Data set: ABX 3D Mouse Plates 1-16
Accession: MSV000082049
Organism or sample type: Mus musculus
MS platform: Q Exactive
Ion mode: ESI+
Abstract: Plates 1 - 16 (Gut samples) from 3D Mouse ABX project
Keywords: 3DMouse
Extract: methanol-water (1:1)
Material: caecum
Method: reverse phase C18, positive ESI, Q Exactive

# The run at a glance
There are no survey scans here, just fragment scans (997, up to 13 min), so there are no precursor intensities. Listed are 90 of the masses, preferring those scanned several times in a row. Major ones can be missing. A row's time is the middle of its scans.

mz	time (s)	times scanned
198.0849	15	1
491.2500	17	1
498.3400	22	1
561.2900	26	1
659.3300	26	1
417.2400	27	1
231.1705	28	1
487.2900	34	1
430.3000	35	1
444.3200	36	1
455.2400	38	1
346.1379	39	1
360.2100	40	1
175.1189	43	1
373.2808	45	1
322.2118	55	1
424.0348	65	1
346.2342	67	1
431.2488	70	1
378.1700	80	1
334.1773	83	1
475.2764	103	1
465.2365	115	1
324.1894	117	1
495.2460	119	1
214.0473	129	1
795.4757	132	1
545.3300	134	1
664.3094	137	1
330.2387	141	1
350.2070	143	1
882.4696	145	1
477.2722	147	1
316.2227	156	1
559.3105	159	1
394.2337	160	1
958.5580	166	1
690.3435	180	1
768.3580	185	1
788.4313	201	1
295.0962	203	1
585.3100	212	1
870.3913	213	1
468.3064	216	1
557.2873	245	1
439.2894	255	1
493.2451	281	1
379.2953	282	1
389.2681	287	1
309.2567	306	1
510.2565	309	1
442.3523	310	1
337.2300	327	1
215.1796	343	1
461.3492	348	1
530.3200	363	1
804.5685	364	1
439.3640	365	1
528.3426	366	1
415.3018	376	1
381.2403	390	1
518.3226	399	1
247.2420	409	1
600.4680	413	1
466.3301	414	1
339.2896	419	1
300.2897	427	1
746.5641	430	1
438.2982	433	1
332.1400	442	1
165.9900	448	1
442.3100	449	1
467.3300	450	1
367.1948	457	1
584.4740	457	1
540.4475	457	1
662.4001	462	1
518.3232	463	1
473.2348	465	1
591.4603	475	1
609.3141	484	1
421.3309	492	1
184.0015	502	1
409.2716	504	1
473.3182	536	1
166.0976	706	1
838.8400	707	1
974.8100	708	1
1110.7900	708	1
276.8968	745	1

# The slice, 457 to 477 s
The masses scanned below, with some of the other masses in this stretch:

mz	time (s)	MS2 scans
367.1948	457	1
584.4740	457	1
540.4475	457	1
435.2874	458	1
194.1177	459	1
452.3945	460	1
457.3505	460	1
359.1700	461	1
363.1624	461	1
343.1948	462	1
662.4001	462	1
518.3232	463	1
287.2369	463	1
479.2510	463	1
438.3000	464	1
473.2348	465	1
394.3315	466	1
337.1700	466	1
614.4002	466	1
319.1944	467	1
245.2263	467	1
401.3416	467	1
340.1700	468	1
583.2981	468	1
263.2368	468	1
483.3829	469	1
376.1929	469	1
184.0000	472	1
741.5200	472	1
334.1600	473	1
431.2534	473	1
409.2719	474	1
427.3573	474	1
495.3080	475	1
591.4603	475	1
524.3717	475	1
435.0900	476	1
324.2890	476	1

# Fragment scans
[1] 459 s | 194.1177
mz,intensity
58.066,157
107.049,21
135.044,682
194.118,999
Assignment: [M]+ of C11H16NO2; best candidate, uncertain: (4-carboxyphenyl)methyl-trimethylazanium, C[N+](C)(C)Cc1ccc(C(=O)O)cc1.
Peak formulas, by exact mass:
- 194.118: C11H16NO2+ precursor
- 135.044: C8H7O2+
- 58.066: C3H8N+
Chance of each structure for C11H16NO2 [M]+:
- (4-carboxyphenyl)methyl-trimethylazanium, C[N+](C)(C)Cc1ccc(C(=O)O)cc1, p=0.58
- (3-carboxyphenyl)methyl-trimethylazanium, C[N+](C)(C)Cc1cccc(C(=O)O)c1, p=0.06
- other, p=0.36

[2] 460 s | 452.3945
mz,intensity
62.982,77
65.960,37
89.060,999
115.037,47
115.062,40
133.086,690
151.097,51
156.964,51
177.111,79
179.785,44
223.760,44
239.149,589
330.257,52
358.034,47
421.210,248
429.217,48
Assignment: Tentatively CCCCCCCCCCCCCCOCCOCCOCCOCCOCCO or a related isomer (C24H50O6, [M+NH4]+). Likely class: Organooxygen compounds. This scan alone may not settle the call.
Peak formulas, by exact mass:
- 239.149: C10H23O6+
- 151.097: C6H15O4+

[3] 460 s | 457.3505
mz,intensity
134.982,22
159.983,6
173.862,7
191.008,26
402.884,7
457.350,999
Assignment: Elutes with scan 2, and the two masses fit one molecule, C24H50O6, as [M+NH4]+ there and [M+Na]+ here. That would make the ion C24H50NaO6+.

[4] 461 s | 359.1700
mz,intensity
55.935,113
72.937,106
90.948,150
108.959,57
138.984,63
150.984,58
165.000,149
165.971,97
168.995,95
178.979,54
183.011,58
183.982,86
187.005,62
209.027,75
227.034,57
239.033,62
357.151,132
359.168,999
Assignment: Probably not a sample metabolite as such: iron adduct ion, FeC17H35O2S+.

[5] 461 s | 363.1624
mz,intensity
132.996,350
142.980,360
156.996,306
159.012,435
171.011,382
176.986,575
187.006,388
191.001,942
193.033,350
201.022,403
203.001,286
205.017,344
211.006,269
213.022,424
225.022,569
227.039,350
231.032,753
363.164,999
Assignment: Candidate ion formulas, none certain: C20H25ClFN2O+, score 0.22. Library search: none.

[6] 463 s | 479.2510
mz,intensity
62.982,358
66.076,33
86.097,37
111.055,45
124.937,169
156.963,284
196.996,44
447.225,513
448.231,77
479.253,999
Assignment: Losses from the precursor: CH4O to 447.225. By mass alone: 111.055 C5H7N2O+, 86.097 C5H12N+. No confident formula. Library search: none.

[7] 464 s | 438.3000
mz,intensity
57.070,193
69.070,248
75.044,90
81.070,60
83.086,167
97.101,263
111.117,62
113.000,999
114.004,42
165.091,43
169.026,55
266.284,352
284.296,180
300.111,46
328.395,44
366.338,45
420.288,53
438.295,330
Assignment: A weak lead: LPE O-16:1, C21H44NO6P, [M+H]+. This scan alone may not settle the call.
Peak formulas, by exact mass:
- 438.295: C21H45NO6P+ precursor
- 420.288: C21H43NO5P+
- 284.296: C18H38NO+
- 266.284: C18H36N+
- 169.026: C4H10O5P+
- 165.091: C10H13O2+
- 113.000: CH6O4P+
- 111.117: C8H15+
- 97.101: C7H13+
- 83.086: C6H11+
- 81.070: C6H9+
- 75.044: C3H7O2+
- 69.070: C5H9+
- 57.070: C4H9+

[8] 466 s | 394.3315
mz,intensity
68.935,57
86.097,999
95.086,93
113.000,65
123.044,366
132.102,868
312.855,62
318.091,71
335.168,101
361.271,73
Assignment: Probably FA 18:2 amide of leucine, C24H43NO3, as [M+H]+.
Peak formulas, by exact mass:
- 132.102: C6H14NO2+
- 123.044: C7H7O2+
- 95.086: C7H11+
- 86.097: C5H12N+

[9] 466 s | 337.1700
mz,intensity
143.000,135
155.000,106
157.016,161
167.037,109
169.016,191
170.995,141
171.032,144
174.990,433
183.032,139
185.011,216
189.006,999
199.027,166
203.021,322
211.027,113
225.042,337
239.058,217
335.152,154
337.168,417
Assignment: Probably not a sample metabolite as such: nickel adduct ion, NiC15H35O2S+.

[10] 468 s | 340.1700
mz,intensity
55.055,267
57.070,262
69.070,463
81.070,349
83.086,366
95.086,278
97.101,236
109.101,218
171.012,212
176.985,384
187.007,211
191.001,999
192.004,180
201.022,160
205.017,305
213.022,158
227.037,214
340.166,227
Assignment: By mass alone: 109.101 C8H13+, 97.101 C7H13+, 95.086 C7H11+, 83.086 C6H11+, 81.070 C6H9+, 69.070 C5H9+, 57.070 C4H9+, 55.055 C4H7+. No confident formula. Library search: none.

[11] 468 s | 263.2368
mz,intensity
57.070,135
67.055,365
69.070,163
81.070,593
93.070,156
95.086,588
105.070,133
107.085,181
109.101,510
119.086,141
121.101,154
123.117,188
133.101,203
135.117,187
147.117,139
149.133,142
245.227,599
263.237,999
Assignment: The ion is C18H31O+.
Peak formulas, by exact mass:
- 263.237: C18H31O+ precursor
- 245.227: C18H29+
- 149.133: C11H17+
- 147.117: C11H15+
- 135.117: C10H15+
- 133.101: C10H13+
- 123.117: C9H15+
- 121.101: C9H13+
- 119.086: C9H11+
- 109.101: C8H13+
- 107.085: C8H11+
- 105.070: C8H9+
- 95.086: C7H11+
- 93.070: C7H9+
- 81.070: C6H9+
- 69.070: C5H9+
- 67.055: C5H7+
- 57.070: C4H9+

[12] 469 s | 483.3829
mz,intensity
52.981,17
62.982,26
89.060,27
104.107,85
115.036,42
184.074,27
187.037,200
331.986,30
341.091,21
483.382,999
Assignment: Tentative composition C30H52NaO3+. This scan alone may not settle the call.
Peak formulas, by exact mass:
- 483.382: C30H52NaO3+ precursor
- 187.037: C9H8NaO3+
- 115.036: C3H8NaO3+

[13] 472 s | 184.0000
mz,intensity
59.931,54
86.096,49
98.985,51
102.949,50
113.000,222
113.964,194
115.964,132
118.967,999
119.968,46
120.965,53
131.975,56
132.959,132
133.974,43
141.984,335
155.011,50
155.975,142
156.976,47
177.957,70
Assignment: Likely inorganic or metal-containing ion.

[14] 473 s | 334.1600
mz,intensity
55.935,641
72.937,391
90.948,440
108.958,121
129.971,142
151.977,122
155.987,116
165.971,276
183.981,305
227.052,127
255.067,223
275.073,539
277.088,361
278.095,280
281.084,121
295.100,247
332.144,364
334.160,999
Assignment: Probably not a sample metabolite as such: iron adduct ion, FeC15H33NOCl+.

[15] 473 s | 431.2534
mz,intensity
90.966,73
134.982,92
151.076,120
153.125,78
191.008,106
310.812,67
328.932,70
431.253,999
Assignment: Ion C20H41NaO6P+, likely [M+Na]+ of C20H41O6P; structure open. This scan alone may not settle the call.
Peak formulas, by exact mass:
- 431.253: C20H41NaO6P+ precursor
- 191.008: C4H9NaO5P+
- 153.125: C8H18NaO+
- 151.076: C9H11O2+
- 134.982: CH5NaO4P+
Chance of each structure for C20H41O6P [M+Na]+:
- CCCCCCCCCCCCCCCC1OCC(COP(=O)(O)OC)O1 (in silico), p=0.10
- other, p=0.90

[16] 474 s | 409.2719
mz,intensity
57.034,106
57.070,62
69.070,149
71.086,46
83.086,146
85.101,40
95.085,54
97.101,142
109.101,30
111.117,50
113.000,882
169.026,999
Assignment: Appears at about the same time as scan 15, and the two masses fit one molecule, C20H41O6P, as [M+Na]+ there and [M+H]+ here. So this ion is probably C20H42O6P+.
Peak formulas, by exact mass:
- 169.026: C4H10O5P+
- 113.000: CH6O4P+
- 111.117: C8H15+
- 97.101: C7H13+
- 95.085: C7H11+
- 85.101: C6H13+
- 83.086: C6H11+
- 71.086: C5H11+
- 69.070: C5H9+
- 57.070: C4H9+
- 57.034: C3H5O+
Chance of each structure for C20H41O6P [M+H]+:
- CCCCCCCCCCCCCCCC1OCC(COP(=O)(O)OC)O1 (in silico), p=0.19
- other, p=0.81

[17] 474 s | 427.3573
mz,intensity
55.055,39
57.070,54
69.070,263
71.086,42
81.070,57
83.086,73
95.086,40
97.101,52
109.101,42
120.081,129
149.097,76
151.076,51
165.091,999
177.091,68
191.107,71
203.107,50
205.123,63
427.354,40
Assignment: Candidate ion formulas, none certain: C29H47O2+, score 0.80. Under C29H47O2+: assigned ions: 205.123 C13H17O2+, 203.107 C13H15O2+, 191.107 C12H15O2+, 177.091 C11H13O2+, 165.091 C10H13O2+, 151.076 C9H11O2+, 149.097 C10H13O+, 109.101 C8H13+, 97.101 C7H13+, 95.086 C7H11+, 83.086 C6H11+, 81.070 C6H9+, 71.086 C5H11+, 69.070 C5H9+, 57.070 C4H9+. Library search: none.

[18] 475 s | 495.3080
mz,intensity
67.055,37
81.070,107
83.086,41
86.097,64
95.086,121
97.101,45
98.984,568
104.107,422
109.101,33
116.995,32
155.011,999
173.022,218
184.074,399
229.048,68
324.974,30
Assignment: By mass alone: 104.107 C5H14NO+, 95.086 C7H11+, 86.097 C5H12N+, 81.070 C6H9+. No confident formula. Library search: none.

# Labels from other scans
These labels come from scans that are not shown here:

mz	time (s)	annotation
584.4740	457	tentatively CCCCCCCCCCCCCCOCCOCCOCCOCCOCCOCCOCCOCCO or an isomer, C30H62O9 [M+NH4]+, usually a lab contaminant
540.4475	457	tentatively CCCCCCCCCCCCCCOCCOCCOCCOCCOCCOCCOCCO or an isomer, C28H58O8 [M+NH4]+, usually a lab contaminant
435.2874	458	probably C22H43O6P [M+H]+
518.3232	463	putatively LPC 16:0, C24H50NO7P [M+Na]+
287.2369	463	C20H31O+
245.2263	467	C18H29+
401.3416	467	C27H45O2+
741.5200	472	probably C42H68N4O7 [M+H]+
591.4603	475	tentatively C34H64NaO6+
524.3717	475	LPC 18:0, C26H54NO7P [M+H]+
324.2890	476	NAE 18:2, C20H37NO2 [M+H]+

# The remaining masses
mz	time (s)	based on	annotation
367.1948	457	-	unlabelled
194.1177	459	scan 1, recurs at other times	tentatively (4-carboxyphenyl)methyl-trimethylazanium, C11H16NO2 [M]+, usually a lab contaminant (perhaps background, or a peak's tail)
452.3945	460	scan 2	tentatively CCCCCCCCCCCCCCOCCOCCOCCOCCOCCO or an isomer, C24H50O6 [M+NH4]+, usually a lab contaminant
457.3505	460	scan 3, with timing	probably [M+Na]+ of the molecule that gives 452.3945 (tentatively CCCCCCCCCCCCCCOCCOCCOCCOCCOCCO or an isomer), usually a lab contaminant
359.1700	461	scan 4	probably an iron adduct ion
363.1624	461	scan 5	unlabelled
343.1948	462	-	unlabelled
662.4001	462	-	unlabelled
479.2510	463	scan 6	unlabelled
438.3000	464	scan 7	tentatively LPE O-16:1, C21H44NO6P [M+H]+
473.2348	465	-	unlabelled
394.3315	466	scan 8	likely FA 18:2 amide of leucine, C24H43NO3 [M+H]+
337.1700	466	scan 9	probably a nickel adduct ion
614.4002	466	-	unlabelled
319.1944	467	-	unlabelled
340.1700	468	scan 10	unlabelled
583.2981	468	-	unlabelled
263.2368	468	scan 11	C18H31O+
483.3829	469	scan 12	tentatively C30H52NaO3+
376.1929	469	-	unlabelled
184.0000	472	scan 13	probably an inorganic or metal-containing ion
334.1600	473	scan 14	probably an iron adduct ion
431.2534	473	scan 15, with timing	probably [M+Na]+ of the molecule that gives 409.2719 (C20H41O6P)
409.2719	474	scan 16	probably C20H41O6P [M+H]+
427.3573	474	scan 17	unlabelled
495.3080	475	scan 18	unlabelled
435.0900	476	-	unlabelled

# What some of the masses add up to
- At 460 s, 2 masses probably come from one molecule, tentatively CCCCCCCCCCCCCCOCCOCCOCCOCCOCCO or an isomer (C24H50O6), usually a lab contaminant: 452.3945 [M+NH4]+ and 457.3505 [M+Na]+.
- At 474 s, 2 masses probably come from one molecule, C20H41O6P: 409.2719 [M+H]+ and 431.2534 [M+Na]+.